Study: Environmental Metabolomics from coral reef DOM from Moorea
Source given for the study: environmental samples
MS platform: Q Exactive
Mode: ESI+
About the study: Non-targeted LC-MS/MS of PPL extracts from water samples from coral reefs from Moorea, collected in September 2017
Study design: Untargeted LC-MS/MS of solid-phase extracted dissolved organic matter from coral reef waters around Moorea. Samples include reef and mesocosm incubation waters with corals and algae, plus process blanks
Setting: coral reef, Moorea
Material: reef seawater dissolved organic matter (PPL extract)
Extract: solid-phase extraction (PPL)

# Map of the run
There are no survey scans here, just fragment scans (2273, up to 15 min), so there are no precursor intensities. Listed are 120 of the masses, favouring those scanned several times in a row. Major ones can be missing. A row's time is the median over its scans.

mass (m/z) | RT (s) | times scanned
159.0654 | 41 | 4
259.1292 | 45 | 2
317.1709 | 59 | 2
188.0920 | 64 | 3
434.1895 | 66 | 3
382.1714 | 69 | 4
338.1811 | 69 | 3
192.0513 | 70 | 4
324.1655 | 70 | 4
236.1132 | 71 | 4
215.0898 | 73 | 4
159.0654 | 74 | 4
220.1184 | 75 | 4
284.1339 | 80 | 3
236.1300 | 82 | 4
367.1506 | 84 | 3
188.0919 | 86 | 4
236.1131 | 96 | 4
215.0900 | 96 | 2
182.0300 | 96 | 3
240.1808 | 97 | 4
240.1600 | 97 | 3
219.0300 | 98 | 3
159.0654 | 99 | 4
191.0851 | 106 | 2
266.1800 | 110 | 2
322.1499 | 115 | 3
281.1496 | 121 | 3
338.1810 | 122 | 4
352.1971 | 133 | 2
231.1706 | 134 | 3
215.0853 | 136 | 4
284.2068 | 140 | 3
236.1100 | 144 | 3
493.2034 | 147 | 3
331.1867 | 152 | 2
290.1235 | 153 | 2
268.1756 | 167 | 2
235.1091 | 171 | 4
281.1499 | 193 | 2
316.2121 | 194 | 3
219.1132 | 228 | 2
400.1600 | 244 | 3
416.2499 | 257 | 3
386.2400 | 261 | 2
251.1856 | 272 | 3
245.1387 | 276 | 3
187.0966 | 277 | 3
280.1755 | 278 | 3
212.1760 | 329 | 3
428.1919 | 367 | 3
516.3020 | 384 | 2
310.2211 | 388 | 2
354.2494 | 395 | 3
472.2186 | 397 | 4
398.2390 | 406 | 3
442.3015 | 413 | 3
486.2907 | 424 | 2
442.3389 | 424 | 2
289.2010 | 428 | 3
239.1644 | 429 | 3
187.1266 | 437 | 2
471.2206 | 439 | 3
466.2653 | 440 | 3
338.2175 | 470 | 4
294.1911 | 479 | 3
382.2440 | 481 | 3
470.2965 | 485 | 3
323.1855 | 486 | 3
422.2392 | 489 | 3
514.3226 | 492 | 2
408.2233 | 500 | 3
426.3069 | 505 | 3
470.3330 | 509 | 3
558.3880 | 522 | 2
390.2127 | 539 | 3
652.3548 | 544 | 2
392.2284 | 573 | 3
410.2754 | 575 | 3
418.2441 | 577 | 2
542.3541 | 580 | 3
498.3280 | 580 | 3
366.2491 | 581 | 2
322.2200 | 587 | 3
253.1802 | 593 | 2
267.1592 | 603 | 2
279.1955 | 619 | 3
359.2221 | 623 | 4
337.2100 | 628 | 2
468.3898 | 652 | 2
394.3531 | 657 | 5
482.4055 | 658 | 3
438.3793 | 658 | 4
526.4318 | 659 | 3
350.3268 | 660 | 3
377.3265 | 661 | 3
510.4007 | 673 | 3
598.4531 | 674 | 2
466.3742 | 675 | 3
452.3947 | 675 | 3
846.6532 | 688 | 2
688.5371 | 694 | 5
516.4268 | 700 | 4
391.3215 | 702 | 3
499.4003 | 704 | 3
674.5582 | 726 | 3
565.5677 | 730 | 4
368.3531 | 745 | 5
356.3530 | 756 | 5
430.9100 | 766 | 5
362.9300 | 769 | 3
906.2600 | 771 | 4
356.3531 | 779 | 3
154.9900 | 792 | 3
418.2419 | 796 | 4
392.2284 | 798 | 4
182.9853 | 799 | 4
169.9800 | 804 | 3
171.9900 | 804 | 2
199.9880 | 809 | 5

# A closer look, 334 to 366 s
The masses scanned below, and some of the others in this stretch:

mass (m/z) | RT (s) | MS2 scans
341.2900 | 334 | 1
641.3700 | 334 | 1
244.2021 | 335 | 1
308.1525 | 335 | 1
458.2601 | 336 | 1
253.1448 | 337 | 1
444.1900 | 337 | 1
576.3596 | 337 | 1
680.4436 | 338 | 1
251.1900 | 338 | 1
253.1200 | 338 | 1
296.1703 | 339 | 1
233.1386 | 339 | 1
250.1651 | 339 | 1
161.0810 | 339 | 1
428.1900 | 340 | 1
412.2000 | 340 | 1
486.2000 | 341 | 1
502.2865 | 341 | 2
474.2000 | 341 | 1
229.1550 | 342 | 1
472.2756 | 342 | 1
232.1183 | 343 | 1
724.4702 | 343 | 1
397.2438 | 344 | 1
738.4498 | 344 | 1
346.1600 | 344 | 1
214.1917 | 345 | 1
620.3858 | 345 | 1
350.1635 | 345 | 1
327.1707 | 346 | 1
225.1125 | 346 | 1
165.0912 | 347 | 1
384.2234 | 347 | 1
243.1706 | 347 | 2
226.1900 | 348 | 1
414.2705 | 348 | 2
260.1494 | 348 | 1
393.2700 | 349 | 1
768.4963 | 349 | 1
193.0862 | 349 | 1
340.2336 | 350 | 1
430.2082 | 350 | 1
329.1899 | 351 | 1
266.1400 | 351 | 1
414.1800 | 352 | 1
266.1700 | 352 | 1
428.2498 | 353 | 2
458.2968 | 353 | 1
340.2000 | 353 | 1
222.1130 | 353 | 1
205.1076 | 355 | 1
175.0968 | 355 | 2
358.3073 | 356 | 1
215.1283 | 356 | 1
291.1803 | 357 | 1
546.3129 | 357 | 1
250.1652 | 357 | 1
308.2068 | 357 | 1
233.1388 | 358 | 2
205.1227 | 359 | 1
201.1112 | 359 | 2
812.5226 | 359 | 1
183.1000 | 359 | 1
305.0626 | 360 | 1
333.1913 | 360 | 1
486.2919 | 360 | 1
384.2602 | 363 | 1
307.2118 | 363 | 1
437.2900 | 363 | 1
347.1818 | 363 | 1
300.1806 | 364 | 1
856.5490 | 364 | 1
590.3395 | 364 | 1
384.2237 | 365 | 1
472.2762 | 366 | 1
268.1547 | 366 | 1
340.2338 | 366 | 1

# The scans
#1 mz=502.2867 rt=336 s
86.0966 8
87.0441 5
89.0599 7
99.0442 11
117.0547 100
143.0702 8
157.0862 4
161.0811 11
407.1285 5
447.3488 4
C21H44NO12+; most likely C21H40O12 as [M+NH4]+. No structure assigned. A better scan would help confirm this.
Fragment ions: 87.0441 C4H7O2+; 89.0599 C4H9O2+; 99.0442 C5H7O2+; 117.0547 C5H9O3+; 143.0702 C7H11O3+; 157.0862 C8H13O3+; 161.0811 C7H13O4+
Candidates for C21H40O12 [M+NH4]+, with the chance of each: COC(=O)CCOCCOCCOCCOCCOCCOCCOCCOCCC(=O)O (25%); COC(=O)CCOCCOCCOCCOCCOCCOCCOCCOCC(=O)OC (13%); CC(=O)OCCOCCOCCOCCOCCOCCOCCOCCOCCC(=O)O (6%); not listed (56%)

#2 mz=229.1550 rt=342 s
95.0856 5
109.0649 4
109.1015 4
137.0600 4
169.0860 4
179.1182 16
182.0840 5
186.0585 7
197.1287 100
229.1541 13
Tentatively Desthiobiotin methyl ester, COC(=O)CCCCCC1NC(=O)NC1C or a related isomer (C11H20N2O3, [M+H]+).
Fragment ions: 95.0856 C7H11+; 109.0649 C7H9O+; 169.0860 C9H13O3+; 179.1182 C10H15N2O+; 197.1287 C10H17N2O2+; 229.1541 precursor
Candidates for C11H20N2O3 [M+H]+, with the chance of each: Desthiobiotin methyl ester, COC(=O)CCCCCC1NC(=O)NC1C (27%); not listed (73%)

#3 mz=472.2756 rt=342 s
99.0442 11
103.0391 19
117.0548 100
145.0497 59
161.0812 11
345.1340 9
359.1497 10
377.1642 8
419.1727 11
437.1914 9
Best ion formula, uncertain: C20H42NO11+.
Fragment ions: 99.0442 C5H7O2+; 103.0391 C4H7O3+; 117.0548 C5H9O3+; 145.0497 C6H9O4+; 161.0812 C7H13O4+

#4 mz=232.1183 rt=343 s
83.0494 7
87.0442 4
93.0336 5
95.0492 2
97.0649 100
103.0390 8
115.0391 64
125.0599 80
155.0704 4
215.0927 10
C10H18NO5+; most likely C10H14O5 as [M+NH4]+. No structure assigned.
Fragment ions: 83.0494 C5H7O+; 87.0442 C4H7O2+; 93.0336 C6H5O+; 97.0649 C6H9O+; 103.0390 C4H7O3+; 115.0391 C5H7O3+; 125.0599 C7H9O2+

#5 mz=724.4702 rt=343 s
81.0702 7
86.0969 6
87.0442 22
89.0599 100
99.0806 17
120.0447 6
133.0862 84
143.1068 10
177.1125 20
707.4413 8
C32H70NO16+; most likely C32H66O16 as [M+NH4]+. No structure assigned. Likely class: Organooxygen compounds.
Fragment ions: 81.0702 C6H9+; 87.0442 C4H7O2+; 89.0599 C4H9O2+; 99.0806 C6H11O+; 133.0862 C6H13O3+; 143.1068 C8H15O2+; 177.1125 C8H17O4+; 707.4413 C32H67O16+

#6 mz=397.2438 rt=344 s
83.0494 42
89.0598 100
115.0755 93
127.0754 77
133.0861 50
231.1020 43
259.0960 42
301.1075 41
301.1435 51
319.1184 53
Best ion formula, uncertain: C18H37O9+. A better scan would help confirm this. Much of the strong signal is not assigned to this ion.

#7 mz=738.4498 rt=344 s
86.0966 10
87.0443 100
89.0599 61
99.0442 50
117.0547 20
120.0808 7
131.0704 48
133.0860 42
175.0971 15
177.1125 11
C32H68NO17+; most likely C32H64O17 as [M+NH4]+. No structure assigned. Likely class: Organooxygen compounds.
Fragment ions: 87.0443 C4H7O2+; 89.0599 C4H9O2+; 99.0442 C5H7O2+; 117.0547 C5H9O3+; 131.0704 C6H11O3+; 133.0860 C6H13O3+; 175.0971 C8H15O4+; 177.1125 C8H17O4+
Candidates for C32H64O17 [M+NH4]+, with the chance of each: CC(=O)OCCOCCOCCOCCOCCOCCOCCOCCOCCOCCOCCOCCOCCOCCOCCO (44%); not listed (56%)

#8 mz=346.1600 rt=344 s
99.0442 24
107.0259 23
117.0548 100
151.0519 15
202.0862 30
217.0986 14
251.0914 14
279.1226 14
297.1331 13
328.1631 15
Low-mass fragments fit 117.0548 C5H9O3+, 99.0442 C5H7O2+. No confident formula. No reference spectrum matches.

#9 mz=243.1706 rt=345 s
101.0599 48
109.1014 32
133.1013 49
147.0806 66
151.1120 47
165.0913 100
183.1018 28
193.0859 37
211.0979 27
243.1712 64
Best ion formula, uncertain: C12H23N2O3+. A better scan would help confirm this.
Fragment ions: 101.0599 C5H9O2+; 109.1014 C8H13+; 133.1013 C10H13+; 147.0806 C10H11O+; 151.1120 C10H15O+; 165.0913 C10H13O2+; 183.1018 C10H15O3+; 243.1712 precursor

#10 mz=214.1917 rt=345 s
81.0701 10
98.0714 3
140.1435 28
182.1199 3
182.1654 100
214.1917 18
C11H24N3O+; most likely C11H23N3O as [M+H]+. No structure assigned. A better scan would help confirm this.
Fragment ions: 81.0701 C6H9+; 140.1435 C9H18N+; 182.1654 C10H20N3+; 214.1917 precursor

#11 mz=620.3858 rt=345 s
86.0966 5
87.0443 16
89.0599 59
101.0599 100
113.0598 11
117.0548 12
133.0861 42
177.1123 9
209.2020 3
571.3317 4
Tentatively CCOC(=O)CCOCCOCCOCCOCCOCCOCCOCCOCCOCCOCCOCCO (C27H54O14, [M+NH4]+).
Fragment ions: 87.0443 C4H7O2+; 89.0599 C4H9O2+; 101.0599 C5H9O2+; 113.0598 C6H9O2+; 117.0548 C5H9O3+; 133.0861 C6H13O3+; 177.1123 C8H17O4+
Candidates for C27H54O14 [M+NH4]+, with the chance of each: CCOC(=O)CCOCCOCCOCCOCCOCCOCCOCCOCCOCCOCCOCCO (51%); CCC(=O)OCCOCCOCCOCCOCCOCCOCCOCCOCCOCCOCCOCCO (in silico) (3%); not listed (46%)

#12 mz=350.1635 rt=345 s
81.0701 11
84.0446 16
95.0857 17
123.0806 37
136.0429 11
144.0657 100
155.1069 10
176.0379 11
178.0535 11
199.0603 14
C15H28NO6S+; most likely C15H27NO6S as [M+H]+. No structure assigned. Likely class: Carboxylic acids and derivatives.
Fragment ions: 81.0701 C6H9+; 84.0446 C4H6NO+; 95.0857 C7H11+; 123.0806 C8H11O+; 136.0429 C4H10NO2S+; 144.0657 C6H10NO3+; 155.1069 C9H15O2+; 176.0379 C6H10NO3S+; 178.0535 C6H12NO3S+; 199.0603 C9H11O5+

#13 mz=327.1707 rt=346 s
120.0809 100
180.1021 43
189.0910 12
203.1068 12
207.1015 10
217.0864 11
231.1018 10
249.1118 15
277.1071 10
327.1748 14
Tentatively COC(=O)C(Cc1ccccc1)NC(=O)C(N)Cc1ccccc1 or a related isomer (C19H22N2O3, [M+H]+). Likely class: Carboxylic acids and derivatives.
Fragment ions: 120.0809 C8H10N+; 180.1021 C10H14NO2+; 189.0910 C12H13O2+; 203.1068 C13H15O2+; 207.1015 C12H15O3+; 217.0864 C13H13O3+; 231.1018 C14H15O3+
Candidates for C19H22N2O3 [M+H]+, with the chance of each: COC(=O)C(Cc1ccccc1)NC(=O)C(N)Cc1ccccc1 (29%); not listed (71%)

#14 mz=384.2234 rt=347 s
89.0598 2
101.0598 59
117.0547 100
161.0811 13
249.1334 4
C16H34NO9+; most likely C16H30O9 as [M+NH4]+. No structure assigned.
Fragment ions: 101.0598 C5H9O2+; 117.0547 C5H9O3+; 161.0811 C7H13O4+
Candidates for C16H30O9 [M+NH4]+, with the chance of each: CCOC(=O)CCOCCOCCOCCOCCOCC(=O)OC (10%); COC(=O)COCCOCCOCCOCCOCCOCC(C)=O (in silico) (5%); not listed (85%)

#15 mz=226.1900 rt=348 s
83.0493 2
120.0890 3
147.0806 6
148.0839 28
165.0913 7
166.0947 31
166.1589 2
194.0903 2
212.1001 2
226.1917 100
Low-mass fragments fit 166.1589 C11H20N+, 83.0493 C5H7O+. No confident formula. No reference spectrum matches.

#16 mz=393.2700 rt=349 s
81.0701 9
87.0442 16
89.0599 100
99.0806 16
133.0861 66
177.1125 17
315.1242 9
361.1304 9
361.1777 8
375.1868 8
Low-mass fragments fit 133.0861 C6H13O3+, 99.0806 C6H11O+, 89.0599 C4H9O2+, 87.0442 C4H7O2+, 81.0701 C6H9+. No confident formula. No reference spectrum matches.

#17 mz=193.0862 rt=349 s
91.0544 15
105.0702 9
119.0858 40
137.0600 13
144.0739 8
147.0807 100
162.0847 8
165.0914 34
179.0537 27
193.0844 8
The ion is C11H13O3+.
Fragment ions: 91.0544 C7H7+; 105.0702 C8H9+; 119.0858 C9H11+; 137.0600 C8H9O2+; 147.0807 C10H11O+; 165.0914 C10H13O2+; 193.0844 precursor

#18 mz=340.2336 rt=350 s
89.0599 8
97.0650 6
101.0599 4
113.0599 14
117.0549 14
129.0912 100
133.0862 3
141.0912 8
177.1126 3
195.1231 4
C15H34NO7+; most likely C15H30O7 as [M+NH4]+. No structure assigned. A better scan would help confirm this.
Fragment ions: 89.0599 C4H9O2+; 97.0650 C6H9O+; 113.0599 C6H9O2+; 117.0549 C5H9O3+; 129.0912 C7H13O2+; 141.0912 C8H13O2+

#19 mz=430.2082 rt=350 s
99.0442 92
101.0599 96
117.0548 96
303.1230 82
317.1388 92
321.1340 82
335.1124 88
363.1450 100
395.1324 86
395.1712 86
The ion is C20H32NO9+. A better scan would help confirm this.
Fragment ions: 99.0442 C5H7O2+; 101.0599 C5H9O2+; 117.0548 C5H9O3+; 303.1230 C17H19O5+; 317.1388 C18H21O5+; 321.1340 C17H21O6+; 335.1124 C17H19O7+; 363.1450 C19H23O7+; 395.1712 C20H27O8+

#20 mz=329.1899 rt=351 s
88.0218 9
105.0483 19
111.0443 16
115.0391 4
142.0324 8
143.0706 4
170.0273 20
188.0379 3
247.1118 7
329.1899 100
Candidate ion formulas, none certain: C16H29N2O3S+, score 0.66. If right, neutral C16H28N2O3S, [M+H]+. Under C16H29N2O3S+: assigned product ions: 247.1118 C10H19N2O3S+, 188.0379 C7H10NO3S+, 170.0273 C7H8NO2S+, 143.0706 C7H11O3+, 142.0324 C6H8NOS+, 115.0391 C5H7O3+, 111.0443 C6H7O2+, 105.0483 C3H9N2S+, 88.0218 C3H6NS+. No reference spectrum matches.

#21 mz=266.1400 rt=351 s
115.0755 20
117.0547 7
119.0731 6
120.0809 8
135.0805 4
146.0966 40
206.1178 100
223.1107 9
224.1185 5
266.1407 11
Level 3: related to the [M+H]+ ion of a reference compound, CC(Cc1ccccc1)NC(CC(=O)O)C(=O)O, with +CH2 (+14.0157 Da). Ion C14H20NO4+, neutral C14H19NO4. Treat the relationship as a lead only.
Fragment ions: 120.0809 C8H10N+; 135.0805 C9H11O+; 146.0966 C10H12N+; 206.1178 C12H16NO2+; 266.1407 precursor

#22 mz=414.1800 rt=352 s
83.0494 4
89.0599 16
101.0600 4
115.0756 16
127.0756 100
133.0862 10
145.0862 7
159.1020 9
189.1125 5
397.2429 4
Low-mass fragments fit 159.1020 C8H15O3+, 145.0862 C7H13O3+, 133.0862 C6H13O3+, 127.0756 C7H11O2+, 115.0756 C6H11O2+, 89.0599 C4H9O2+. Candidate ion formulas, none certain: C16H32NO9S+, score 0.43; C16H34NO7P2+, score 0.09. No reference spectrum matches.

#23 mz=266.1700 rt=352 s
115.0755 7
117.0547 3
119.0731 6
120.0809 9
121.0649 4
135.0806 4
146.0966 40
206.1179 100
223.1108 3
Low-mass fragments fit 146.0966 C10H12N+, 120.0809 C8H10N+, 115.0755 C6H11O2+. No confident formula. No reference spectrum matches.

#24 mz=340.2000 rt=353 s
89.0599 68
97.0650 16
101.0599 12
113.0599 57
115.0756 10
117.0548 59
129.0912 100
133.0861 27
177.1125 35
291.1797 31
Low-mass fragments fit 133.0861 C6H13O3+, 129.0912 C7H13O2+, 117.0548 C5H9O3+, 115.0756 C6H11O2+, 113.0599 C6H9O2+, 101.0599 C5H9O2+, 97.0650 C6H9O+, 89.0599 C4H9O2+. No confident formula. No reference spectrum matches.

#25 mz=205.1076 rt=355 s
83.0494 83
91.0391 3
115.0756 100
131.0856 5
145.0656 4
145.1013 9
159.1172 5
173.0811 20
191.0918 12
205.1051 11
Best ion formula, uncertain: C9H17O5+.
Fragment ions: 83.0494 C5H7O+; 115.0756 C6H11O2+; 173.0811 C8H13O4+; 191.0918 C8H15O5+; 205.1051 precursor

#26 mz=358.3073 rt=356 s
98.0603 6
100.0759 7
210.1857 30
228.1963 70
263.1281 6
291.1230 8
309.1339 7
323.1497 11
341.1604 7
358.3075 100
Best ion formula, uncertain: C19H40N3O3+.
Fragment ions: 98.0603 C5H8NO+; 100.0759 C5H10NO+; 210.1857 C13H24NO+; 228.1963 C13H26NO2+; 358.3075 precursor

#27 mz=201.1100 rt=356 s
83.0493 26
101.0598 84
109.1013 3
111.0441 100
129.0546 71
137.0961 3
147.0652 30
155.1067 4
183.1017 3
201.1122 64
Best ion formula, uncertain: C10H17O4+.
Fragment ions: 83.0493 C5H7O+; 101.0598 C5H9O2+; 111.0441 C6H7O2+; 129.0546 C6H9O3+; 147.0652 C6H11O4+; 201.1122 precursor

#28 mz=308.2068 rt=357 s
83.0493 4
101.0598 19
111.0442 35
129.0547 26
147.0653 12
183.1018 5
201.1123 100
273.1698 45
The ion is C14H30NO6+. Likely class: Fatty Acyls.
Fragment ions: 83.0493 C5H7O+; 101.0598 C5H9O2+; 111.0442 C6H7O2+; 129.0547 C6H9O3+; 147.0653 C6H11O4+; 273.1698 C14H25O5+

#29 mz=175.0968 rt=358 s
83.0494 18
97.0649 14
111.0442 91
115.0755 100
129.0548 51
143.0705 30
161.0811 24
Likely Dimethyl adipate, COC(=O)CCCCC(=O)OC (C8H14O4, [M+H]+). Likely class: Fatty Acyls.
Fragment ions: 83.0494 C5H7O+; 97.0649 C6H9O+; 111.0442 C6H7O2+; 115.0755 C6H11O2+ from *CCCCC(=O)OC; 129.0548 C6H9O3+; 143.0705 C7H11O3+; 161.0811 C7H13O4+
Candidates for C8H14O4 [M+H]+, with the chance of each: Dimethyl adipate, COC(=O)CCCCC(=O)OC (75%); not listed (25%)

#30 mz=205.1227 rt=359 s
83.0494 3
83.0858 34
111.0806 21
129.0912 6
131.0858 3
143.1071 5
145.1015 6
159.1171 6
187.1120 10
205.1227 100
The ion is C13H17O2+. A better scan would help confirm this.
Fragment ions: 83.0494 C5H7O+; 83.0858 C6H11+; 111.0806 C7H11O+; 129.0912 C7H13O2+; 131.0858 C10H11+; 145.1015 C11H13+; 159.1171 C12H15+; 187.1120 C13H15O+; 205.1227 precursor

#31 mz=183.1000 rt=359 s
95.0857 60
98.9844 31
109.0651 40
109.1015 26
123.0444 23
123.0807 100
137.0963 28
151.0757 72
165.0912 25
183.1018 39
Low-mass fragments fit 165.0912 C10H13O2+, 151.0757 C9H11O2+, 137.0963 C9H13O+, 123.0807 C8H11O+, 123.0444 C7H7O2+, 109.1015 C8H13+, 109.0651 C7H9O+, 95.0857 C7H11+. No confident formula. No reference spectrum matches.

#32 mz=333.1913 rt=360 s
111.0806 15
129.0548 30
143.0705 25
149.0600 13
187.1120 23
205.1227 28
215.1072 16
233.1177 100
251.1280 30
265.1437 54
C16H29O7+; most likely C16H28O7 as [M+H]+. No structure assigned.
Fragment ions: 111.0806 C7H11O+; 129.0548 C6H9O3+; 143.0705 C7H11O3+; 149.0600 C9H9O2+; 187.1120 C13H15O+; 205.1227 C13H17O2+; 215.1072 C14H15O2+; 233.1177 C14H17O3+; 251.1280 C14H19O4+; 265.1437 C15H21O4+

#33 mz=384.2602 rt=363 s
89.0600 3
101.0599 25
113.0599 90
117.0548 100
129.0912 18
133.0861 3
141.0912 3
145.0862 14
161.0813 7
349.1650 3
C17H38NO8+; most likely C17H34O8 as [M+NH4]+. No structure assigned. A better scan would help confirm this.
Fragment ions: 101.0599 C5H9O2+; 113.0599 C6H9O2+; 117.0548 C5H9O3+; 129.0912 C7H13O2+; 145.0862 C7H13O3+; 161.0813 C7H13O4+

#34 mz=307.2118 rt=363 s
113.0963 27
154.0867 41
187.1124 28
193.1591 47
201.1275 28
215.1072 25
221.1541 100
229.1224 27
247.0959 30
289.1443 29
The ion is C15H31O6+. This ion alone may not settle the call.
Fragment ions: 113.0963 C7H13O+; 193.1591 C13H21O+; 221.1541 C14H21O2+

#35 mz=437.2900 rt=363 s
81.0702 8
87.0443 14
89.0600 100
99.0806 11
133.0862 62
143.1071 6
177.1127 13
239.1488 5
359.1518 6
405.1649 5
Best ion formula, uncertain: C25H41O6+.
Fragment ions: 81.0702 C6H9+; 87.0443 C4H7O2+; 99.0806 C6H11O+; 143.1071 C8H15O2+; 239.1488 C10H23O6+

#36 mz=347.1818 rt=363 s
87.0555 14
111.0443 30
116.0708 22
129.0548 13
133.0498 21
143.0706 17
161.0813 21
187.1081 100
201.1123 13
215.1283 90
C15H27N2O7+; most likely C15H26N2O7 as [M+H]+. No structure assigned. Likely class: Carboxylic acids and derivatives.
Fragment ions: 87.0555 C3H7N2O+; 111.0443 C6H7O2+; 116.0708 C5H10NO2+; 129.0548 C6H9O3+; 133.0498 C5H9O4+; 143.0706 C7H11O3+; 161.0813 C7H13O4+; 187.1081 C8H15N2O3+; 201.1123 C10H17O4+; 215.1283 C11H19O4+

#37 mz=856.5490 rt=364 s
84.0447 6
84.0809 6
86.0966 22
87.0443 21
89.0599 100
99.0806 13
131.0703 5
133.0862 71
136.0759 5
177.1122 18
Best ion formula, uncertain: C38H82NO19+. Likely class: Organooxygen compounds.
Fragment ions: 87.0443 C4H7O2+; 89.0599 C4H9O2+; 99.0806 C6H11O+; 131.0703 C6H11O3+; 133.0862 C6H13O3+; 177.1122 C8H17O4+

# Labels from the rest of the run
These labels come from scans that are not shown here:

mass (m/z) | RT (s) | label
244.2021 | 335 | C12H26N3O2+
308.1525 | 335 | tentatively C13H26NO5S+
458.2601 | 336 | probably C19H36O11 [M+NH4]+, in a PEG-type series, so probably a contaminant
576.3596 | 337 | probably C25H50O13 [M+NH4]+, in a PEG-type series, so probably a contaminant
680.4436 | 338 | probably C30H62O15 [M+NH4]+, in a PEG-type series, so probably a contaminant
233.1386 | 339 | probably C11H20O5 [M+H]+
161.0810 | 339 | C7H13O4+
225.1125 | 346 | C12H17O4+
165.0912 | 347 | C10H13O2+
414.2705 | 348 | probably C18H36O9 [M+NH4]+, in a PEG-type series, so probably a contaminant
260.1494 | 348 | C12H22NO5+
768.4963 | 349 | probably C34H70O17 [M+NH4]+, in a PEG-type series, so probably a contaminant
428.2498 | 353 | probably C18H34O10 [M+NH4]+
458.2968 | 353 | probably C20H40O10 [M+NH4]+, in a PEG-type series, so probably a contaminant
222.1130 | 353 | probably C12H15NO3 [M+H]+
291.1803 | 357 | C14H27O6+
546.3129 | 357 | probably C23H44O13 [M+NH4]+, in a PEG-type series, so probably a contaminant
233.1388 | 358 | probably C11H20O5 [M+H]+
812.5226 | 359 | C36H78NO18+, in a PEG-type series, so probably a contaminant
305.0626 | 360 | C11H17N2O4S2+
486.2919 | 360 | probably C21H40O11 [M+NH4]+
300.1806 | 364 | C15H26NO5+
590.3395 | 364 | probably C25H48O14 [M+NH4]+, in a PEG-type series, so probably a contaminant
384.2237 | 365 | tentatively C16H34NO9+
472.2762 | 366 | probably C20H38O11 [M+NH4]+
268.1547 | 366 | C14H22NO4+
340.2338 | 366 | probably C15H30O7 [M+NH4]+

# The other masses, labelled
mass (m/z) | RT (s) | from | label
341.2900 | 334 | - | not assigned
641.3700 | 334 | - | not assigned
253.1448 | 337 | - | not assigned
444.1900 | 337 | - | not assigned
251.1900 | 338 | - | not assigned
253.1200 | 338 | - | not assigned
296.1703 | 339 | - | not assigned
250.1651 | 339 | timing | probably [M+NH4]+ of the molecule that gives 233.1386 (C11H20O5)
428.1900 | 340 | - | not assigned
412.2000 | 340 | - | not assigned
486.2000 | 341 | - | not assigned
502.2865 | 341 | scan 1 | probably C21H40O12 [M+NH4]+, in a PEG-type series, so probably a contaminant
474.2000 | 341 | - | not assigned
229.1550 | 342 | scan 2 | tentatively Desthiobiotin methyl ester or an isomer, C11H20N2O3 [M+H]+
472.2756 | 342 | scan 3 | tentatively C20H42NO11+
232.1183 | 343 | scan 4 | probably C10H14O5 [M+NH4]+
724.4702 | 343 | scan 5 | probably C32H66O16 [M+NH4]+, in a PEG-type series, so probably a contaminant
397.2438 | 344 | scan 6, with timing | probably [M+H]+ of the molecule that gives 414.2705 (C18H36O9), in a PEG-type series, so probably a contaminant
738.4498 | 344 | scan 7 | probably C32H64O17 [M+NH4]+
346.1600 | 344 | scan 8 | not assigned
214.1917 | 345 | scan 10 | probably C11H23N3O [M+H]+
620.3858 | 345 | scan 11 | tentatively CCOC(=O)CCOCCOCCOCCOCCOCCOCCOCCOCCOCCOCCOCCO, C27H54O14 [M+NH4]+, usually a lab contaminant
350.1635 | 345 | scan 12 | probably C15H27NO6S [M+H]+
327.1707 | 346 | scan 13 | tentatively COC(=O)C(Cc1ccccc1)NC(=O)C(N)Cc1ccccc1 or an isomer, C19H22N2O3 [M+H]+
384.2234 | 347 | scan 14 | probably C16H30O9 [M+NH4]+
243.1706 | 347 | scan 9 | tentatively C12H23N2O3+
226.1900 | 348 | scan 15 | not assigned
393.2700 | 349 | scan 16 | not assigned
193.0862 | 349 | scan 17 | C11H13O3+
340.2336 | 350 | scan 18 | probably C15H30O7 [M+NH4]+
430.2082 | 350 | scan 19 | probably C20H32NO9+
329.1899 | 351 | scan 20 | not assigned
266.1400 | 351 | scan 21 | probably C14H19NO4 [M+H]+
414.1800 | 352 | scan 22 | not assigned
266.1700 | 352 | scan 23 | not assigned
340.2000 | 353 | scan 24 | not assigned
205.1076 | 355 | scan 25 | tentatively C9H17O5+
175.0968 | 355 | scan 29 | likely Dimethyl adipate, C8H14O4 [M+H]+, usually a lab contaminant
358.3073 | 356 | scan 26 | tentatively C19H40N3O3+
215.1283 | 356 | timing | probably [M+H-H2O]+ of the molecule that gives 233.1388 (C11H20O5)
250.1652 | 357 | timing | probably [M+NH4]+ of the molecule that gives 233.1388 (C11H20O5)
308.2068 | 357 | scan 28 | C14H30NO6+
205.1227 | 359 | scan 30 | probably C13H17O2+
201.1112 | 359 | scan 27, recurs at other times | tentatively C10H17O4+ (perhaps background, or a peak's tail)
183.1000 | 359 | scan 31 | not assigned
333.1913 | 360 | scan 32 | probably C16H28O7 [M+H]+
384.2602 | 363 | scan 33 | probably C17H34O8 [M+NH4]+
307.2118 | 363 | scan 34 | probably C15H31O6+
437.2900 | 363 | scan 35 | tentatively C25H41O6+
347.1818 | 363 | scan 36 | probably C15H26N2O7 [M+H]+
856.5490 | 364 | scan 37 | tentatively C38H82NO19+, in a PEG-type series, so probably a contaminant

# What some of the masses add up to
- At 339 s, 2 masses probably come from one molecule, C11H20O5: 233.1386 [M+H]+ and 250.1651 [M+NH4]+.
- At 348 s, 2 masses probably come from one molecule, C18H36O9, in a PEG-type series, so probably a contaminant: 414.2705 [M+NH4]+ and 397.2438 [M+H]+.
- At 358 s, 3 masses probably come from one molecule, C11H20O5: 233.1388 [M+H]+, 250.1652 [M+NH4]+ and 215.1283 [M+H-H2O]+.